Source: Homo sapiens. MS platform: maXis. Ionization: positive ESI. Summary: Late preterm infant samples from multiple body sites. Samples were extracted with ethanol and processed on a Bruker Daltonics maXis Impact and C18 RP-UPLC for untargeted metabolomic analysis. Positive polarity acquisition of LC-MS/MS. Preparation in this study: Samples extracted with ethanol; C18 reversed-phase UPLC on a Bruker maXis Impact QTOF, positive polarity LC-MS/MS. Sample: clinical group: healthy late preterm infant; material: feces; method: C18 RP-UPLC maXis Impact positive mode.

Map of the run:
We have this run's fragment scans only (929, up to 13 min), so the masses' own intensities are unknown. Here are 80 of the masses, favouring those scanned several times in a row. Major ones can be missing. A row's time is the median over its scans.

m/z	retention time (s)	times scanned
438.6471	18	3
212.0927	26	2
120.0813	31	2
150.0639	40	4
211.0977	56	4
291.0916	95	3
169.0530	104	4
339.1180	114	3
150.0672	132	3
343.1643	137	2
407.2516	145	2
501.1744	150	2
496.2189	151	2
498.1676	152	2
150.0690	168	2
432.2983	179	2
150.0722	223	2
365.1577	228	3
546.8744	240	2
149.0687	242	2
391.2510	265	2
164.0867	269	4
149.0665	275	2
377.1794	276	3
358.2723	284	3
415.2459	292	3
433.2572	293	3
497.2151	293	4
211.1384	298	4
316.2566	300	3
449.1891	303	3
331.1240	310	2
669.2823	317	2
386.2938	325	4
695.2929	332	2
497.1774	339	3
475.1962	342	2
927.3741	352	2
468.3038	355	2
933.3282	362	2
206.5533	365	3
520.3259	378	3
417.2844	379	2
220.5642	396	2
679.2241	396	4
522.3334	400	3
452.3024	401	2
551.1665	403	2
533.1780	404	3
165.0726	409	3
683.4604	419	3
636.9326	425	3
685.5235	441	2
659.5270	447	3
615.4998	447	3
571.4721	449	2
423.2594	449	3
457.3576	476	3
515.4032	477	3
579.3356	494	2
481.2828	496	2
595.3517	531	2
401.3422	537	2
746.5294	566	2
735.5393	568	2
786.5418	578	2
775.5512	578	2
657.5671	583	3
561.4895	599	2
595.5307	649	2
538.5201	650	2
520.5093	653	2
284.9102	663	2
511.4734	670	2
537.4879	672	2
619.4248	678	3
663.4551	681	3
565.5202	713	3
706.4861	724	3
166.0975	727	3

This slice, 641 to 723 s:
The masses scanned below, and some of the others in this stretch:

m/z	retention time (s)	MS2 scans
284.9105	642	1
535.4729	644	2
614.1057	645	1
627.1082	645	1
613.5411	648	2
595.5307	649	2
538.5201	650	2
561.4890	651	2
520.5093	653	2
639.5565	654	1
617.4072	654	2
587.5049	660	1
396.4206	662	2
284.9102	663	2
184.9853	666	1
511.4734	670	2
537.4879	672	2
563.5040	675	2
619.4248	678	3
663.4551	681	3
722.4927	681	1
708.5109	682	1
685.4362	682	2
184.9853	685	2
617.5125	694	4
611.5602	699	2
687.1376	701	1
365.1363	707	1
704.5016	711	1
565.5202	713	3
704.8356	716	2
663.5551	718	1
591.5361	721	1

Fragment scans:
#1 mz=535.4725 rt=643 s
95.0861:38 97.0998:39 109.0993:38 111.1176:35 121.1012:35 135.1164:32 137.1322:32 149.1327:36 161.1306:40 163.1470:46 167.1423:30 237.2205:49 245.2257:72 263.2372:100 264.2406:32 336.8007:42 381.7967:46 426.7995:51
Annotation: Ion formula C34H63O4+; adduct and structure open. Class: Fatty Acyls.
Fragment ions:
- 263.2372 C18H31O+
- 245.2257 C18H29+
- 237.2205 C16H29O+
- 167.1423 C11H19O+
- 163.1470 C12H19+
- 149.1327 C11H17+
- 137.1322 C10H17+
- 135.1164 C10H15+
- 121.1012 C9H13+
- 111.1176 C8H15+
- 95.0861 C7H11+

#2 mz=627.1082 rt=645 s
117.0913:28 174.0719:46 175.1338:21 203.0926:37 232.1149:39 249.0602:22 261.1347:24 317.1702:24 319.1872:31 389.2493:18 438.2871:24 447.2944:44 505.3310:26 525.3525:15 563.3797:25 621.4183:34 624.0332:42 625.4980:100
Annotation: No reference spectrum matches. No formula scored well.

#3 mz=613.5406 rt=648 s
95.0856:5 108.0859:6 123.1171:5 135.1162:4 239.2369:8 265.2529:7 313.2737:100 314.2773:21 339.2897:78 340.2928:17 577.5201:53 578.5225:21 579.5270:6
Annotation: Tentatively CCCCCCCCCCCCCCCC(=O)OC(CCCCCCCCCCC)CCCCCC(=O)OCC(O)CO or a related isomer (C37H72O6, [M+H]+).
Fragment ions:
- 577.5201 C37H69O4+ (loss of 2 H2O)
- 339.2897 C21H39O3+
- 313.2737 C19H37O3+
- 265.2529 C18H33O+
- 239.2369 C16H31O+
- 135.1162 C10H15+
- 123.1171 C9H15+
- 95.0856 C7H11+

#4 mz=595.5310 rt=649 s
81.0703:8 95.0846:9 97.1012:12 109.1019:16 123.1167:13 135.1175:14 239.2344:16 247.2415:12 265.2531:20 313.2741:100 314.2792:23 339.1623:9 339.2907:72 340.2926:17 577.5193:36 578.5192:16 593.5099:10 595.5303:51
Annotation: Elutes with scan 3, and together they fit one molecule, C37H72O6, as [M+H]+ there and [M+H-H2O]+ here. That would make the ion C37H71O5+.
Fragment ions:
- 595.5303 C37H71O5+ (precursor)
- 577.5193 C37H69O4+ (loss of H2O)
- 339.2907 C21H39O3+
- 313.2741 C19H37O3+
- 265.2531 C18H33O+
- 247.2415 C18H31+
- 135.1175 C10H15+
- 123.1167 C9H15+
- 109.1019 C8H13+
- 97.1012 C7H13+
- 95.0846 C7H11+
- 81.0703 C6H9+

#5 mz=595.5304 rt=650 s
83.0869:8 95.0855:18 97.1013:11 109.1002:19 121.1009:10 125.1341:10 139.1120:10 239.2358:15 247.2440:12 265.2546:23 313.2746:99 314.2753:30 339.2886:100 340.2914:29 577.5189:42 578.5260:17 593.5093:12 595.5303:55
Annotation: Appears at about the same time as scan 3, and together they fit one molecule, C37H72O6, as [M+H]+ there and [M+H-H2O]+ here. So this ion is probably C37H71O5+.
Fragment ions:
- 595.5303 C37H71O5+ (precursor)
- 577.5189 C37H69O4+ (loss of H2O)
- 339.2886 C21H39O3+
- 313.2746 C19H37O3+
- 265.2546 C18H33O+
- 247.2440 C18H31+
- 239.2358 C16H31O+
- 139.1120 C9H15O+
- 121.1009 C9H13+
- 109.1002 C8H13+
- 97.1013 C7H13+
- 95.0855 C7H11+
- 83.0869 C6H11+

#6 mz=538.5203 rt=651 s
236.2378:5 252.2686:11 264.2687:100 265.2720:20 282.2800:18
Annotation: Cer 18:1;O2/16:0, C34H67NO3, [M+H]+; ceramide by its class-specific fragments. Double-bond positions are not determined.
Fragment ions:
- 282.2800 C18H36NO+
- 264.2687 C18H34N+
- 252.2686 C17H34N+
- 236.2378 C16H30N+

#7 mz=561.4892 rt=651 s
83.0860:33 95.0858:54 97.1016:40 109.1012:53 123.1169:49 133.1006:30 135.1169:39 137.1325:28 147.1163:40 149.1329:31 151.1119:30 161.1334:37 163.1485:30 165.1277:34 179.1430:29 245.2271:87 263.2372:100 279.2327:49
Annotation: Ion formula C36H65O4+; adduct and structure open. Class: Fatty Acyls.
Fragment ions:
- 279.2327 C18H31O2+
- 263.2372 C18H31O+
- 245.2271 C18H29+
- 179.1430 C12H19O+
- 165.1277 C11H17O+
- 163.1485 C12H19+
- 161.1334 C12H17+
- 151.1119 C10H15O+
- 149.1329 C11H17+
- 147.1163 C11H15+
- 137.1325 C10H17+
- 135.1169 C10H15+
- 133.1006 C10H13+
- 123.1169 C9H15+
- 109.1012 C8H13+
- 97.1016 C7H13+
- 95.0858 C7H11+
- 83.0860 C6H11+

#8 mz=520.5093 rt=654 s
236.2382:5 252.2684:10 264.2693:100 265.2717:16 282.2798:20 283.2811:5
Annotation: Comes out with scan 6, and the two masses fit one molecule, C34H67NO3, as [M+H]+ there and [M+H-H2O]+ here. Fragments are those of a ceramide. Mass fits Cer 18:1;O2/16:0, C34H67NO3, as [M+H-H2O]+.
Fragment ions:
- 282.2798 C18H36NO+
- 264.2693 C18H34N+
- 252.2684 C17H34N+
- 236.2382 C16H30N+

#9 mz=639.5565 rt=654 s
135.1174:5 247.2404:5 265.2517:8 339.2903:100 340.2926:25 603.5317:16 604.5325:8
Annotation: Tentative composition C39H75O6+.
Fragment ions:
- 603.5317 C39H71O4+ (loss of 2 H2O)
- 339.2903 C21H39O3+
- 265.2517 C18H33O+
- 247.2404 C18H31+
- 135.1174 C10H15+

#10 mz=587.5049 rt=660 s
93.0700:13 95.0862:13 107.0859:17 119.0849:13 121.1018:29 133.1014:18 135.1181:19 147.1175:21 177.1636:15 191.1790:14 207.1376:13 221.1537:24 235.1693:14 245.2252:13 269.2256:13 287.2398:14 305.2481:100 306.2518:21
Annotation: Ion formula C38H67O4+; adduct and structure open.
Fragment ions:
- 305.2481 C20H33O2+
- 287.2398 C20H31O+
- 269.2256 C20H29+
- 245.2252 C18H29+
- 235.1693 C15H23O2+
- 221.1537 C14H21O2+
- 207.1376 C13H19O2+
- 191.1790 C14H23+
- 177.1636 C13H21+
- 147.1175 C11H15+
- 135.1181 C10H15+
- 133.1014 C10H13+
- 121.1018 C9H13+
- 119.0849 C9H11+
- 107.0859 C8H11+
- 95.0862 C7H11+
- 93.0700 C7H9+

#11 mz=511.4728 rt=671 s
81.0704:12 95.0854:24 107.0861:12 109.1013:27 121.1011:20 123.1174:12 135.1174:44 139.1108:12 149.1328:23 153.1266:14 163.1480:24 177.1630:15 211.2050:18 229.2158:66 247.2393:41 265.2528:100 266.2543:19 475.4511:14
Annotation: Ion formula C32H63O4+; adduct and structure open. Class: Fatty Acyls.
Fragment ions:
- 475.4511 C32H59O2+ (loss of 2 H2O)
- 265.2528 C18H33O+
- 229.2158 C14H29O2+
- 211.2050 C14H27O+
- 177.1630 C13H21+
- 163.1480 C12H19+
- 153.1266 C10H17O+
- 149.1328 C11H17+
- 139.1108 C9H15O+
- 135.1174 C10H15+
- 123.1174 C9H15+
- 121.1011 C9H13+
- 109.1013 C8H13+
- 107.0861 C8H11+
- 95.0854 C7H11+
- 81.0704 C6H9+

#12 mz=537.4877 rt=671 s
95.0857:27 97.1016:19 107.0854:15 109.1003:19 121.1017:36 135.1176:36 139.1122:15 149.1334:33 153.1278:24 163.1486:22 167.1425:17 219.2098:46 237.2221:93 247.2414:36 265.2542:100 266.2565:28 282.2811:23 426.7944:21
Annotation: Ion formula C34H65O4+; adduct and structure open. Class: Fatty Acyls.
Fragment ions:
- 265.2542 C18H33O+
- 247.2414 C18H31+
- 237.2221 C16H29O+
- 219.2098 C16H27+
- 167.1425 C11H19O+
- 163.1486 C12H19+
- 153.1278 C10H17O+
- 149.1334 C11H17+
- 139.1122 C9H15O+
- 135.1176 C10H15+
- 121.1017 C9H13+
- 109.1003 C8H13+
- 107.0854 C8H11+
- 97.1016 C7H13+
- 95.0857 C7H11+

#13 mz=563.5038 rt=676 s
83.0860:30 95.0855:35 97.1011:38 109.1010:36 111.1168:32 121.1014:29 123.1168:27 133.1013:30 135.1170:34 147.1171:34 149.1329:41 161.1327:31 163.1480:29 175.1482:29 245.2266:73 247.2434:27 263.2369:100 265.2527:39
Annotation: Ion formula C36H67O4+; adduct and structure open. Class: Fatty Acyls.
Fragment ions:
- 265.2527 C18H33O+
- 263.2369 C18H31O+
- 247.2434 C18H31+
- 245.2266 C18H29+
- 175.1482 C13H19+
- 163.1480 C12H19+
- 161.1327 C12H17+
- 149.1329 C11H17+
- 147.1171 C11H15+
- 135.1170 C10H15+
- 133.1013 C10H13+
- 123.1168 C9H15+
- 121.1014 C9H13+
- 111.1168 C8H15+
- 109.1010 C8H13+
- 97.1011 C7H13+
- 95.0855 C7H11+
- 83.0860 C6H11+

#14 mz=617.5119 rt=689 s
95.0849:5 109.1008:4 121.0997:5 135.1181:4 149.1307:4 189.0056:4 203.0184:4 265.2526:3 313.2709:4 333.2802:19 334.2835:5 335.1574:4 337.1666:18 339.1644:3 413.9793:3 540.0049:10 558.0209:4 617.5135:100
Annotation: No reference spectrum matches. No formula scored well. By mass alone: 135.1181 C10H15+.

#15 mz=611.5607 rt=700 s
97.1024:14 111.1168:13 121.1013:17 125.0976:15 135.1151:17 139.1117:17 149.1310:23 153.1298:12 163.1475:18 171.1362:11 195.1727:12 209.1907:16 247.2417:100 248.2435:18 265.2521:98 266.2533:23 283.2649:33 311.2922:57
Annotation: Tentative composition C38H75O5+.
Fragment ions:
- 283.2649 C18H35O2+
- 265.2521 C18H33O+
- 247.2417 C18H31+
- 209.1907 C14H25O+
- 163.1475 C12H19+
- 139.1117 C9H15O+
- 125.0976 C8H13O+
- 121.1013 C9H13+
- 111.1168 C8H15+
- 97.1024 C7H13+

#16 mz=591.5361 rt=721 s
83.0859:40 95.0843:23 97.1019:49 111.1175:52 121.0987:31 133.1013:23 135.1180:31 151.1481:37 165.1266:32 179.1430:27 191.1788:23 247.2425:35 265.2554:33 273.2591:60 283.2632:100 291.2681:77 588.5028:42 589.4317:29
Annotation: Tentative composition C38H71O4+.
Fragment ions:
- 291.2681 C20H35O+
- 283.2632 C18H35O2+
- 273.2591 C20H33+
- 247.2425 C18H31+
- 191.1788 C14H23+
- 179.1430 C12H19O+
- 165.1266 C11H17O+
- 151.1481 C11H19+
- 135.1180 C10H15+
- 133.1013 C10H13+
- 111.1175 C8H15+
- 97.1019 C7H13+
- 83.0859 C6H11+

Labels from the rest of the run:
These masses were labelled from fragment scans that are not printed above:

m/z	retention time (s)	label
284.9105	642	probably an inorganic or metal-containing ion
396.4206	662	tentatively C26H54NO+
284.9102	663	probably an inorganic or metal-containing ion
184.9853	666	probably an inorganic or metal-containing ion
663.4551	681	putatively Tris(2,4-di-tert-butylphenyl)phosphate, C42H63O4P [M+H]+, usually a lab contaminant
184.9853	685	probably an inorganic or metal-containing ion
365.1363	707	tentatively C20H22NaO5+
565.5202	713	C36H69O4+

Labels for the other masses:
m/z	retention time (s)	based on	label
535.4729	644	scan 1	C34H63O4+
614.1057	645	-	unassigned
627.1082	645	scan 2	unassigned
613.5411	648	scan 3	tentatively CCCCCCCCCCCCCCCC(=O)OC(CCCCCCCCCCC)CCCCCC(=O)OCC(O)CO or an isomer, C37H72O6 [M+H]+
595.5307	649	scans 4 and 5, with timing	probably [M+H-H2O]+ of the molecule that gives 613.5411 (C37H72O6)
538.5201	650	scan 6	Cer 18:1;O2/16:0, C34H67NO3 [M+H]+
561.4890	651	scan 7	C36H65O4+
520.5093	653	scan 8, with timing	probably [M+H-H2O]+ of the molecule that gives 538.5201 (Cer 18:1;O2/16:0)
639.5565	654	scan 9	tentatively C39H75O6+
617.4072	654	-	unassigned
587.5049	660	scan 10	C38H67O4+
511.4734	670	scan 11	C32H63O4+
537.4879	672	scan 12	C34H65O4+
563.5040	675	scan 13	C36H67O4+
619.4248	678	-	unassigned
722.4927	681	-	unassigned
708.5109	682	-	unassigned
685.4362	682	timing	probably [M+Na]+ of the molecule that gives 663.4551 (putatively Tris(2,4-di-tert-butylphenyl)phosphate), usually a lab contaminant
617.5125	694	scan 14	unassigned
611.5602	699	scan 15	tentatively C38H75O5+
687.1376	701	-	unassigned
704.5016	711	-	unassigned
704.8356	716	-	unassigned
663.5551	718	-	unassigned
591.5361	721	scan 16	tentatively C38H71O4+

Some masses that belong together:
- At 648 s, 2 masses probably come from one molecule, tentatively CCCCCCCCCCCCCCCC(=O)OC(CCCCCCCCCCC)CCCCCC(=O)OCC(O)CO or an isomer (C37H72O6): 613.5411 [M+H]+ and 595.5307 [M+H-H2O]+.
- At 650 s, 2 masses probably come from one molecule, Cer 18:1;O2/16:0 (C34H67NO3): 538.5201 [M+H]+ and 520.5093 [M+H-H2O]+.
- At 681 s, 2 masses probably come from one molecule, putatively Tris(2,4-di-tert-butylphenyl)phosphate (C42H63O4P), usually a lab contaminant: 663.4551 [M+H]+ and 685.4362 [M+Na]+.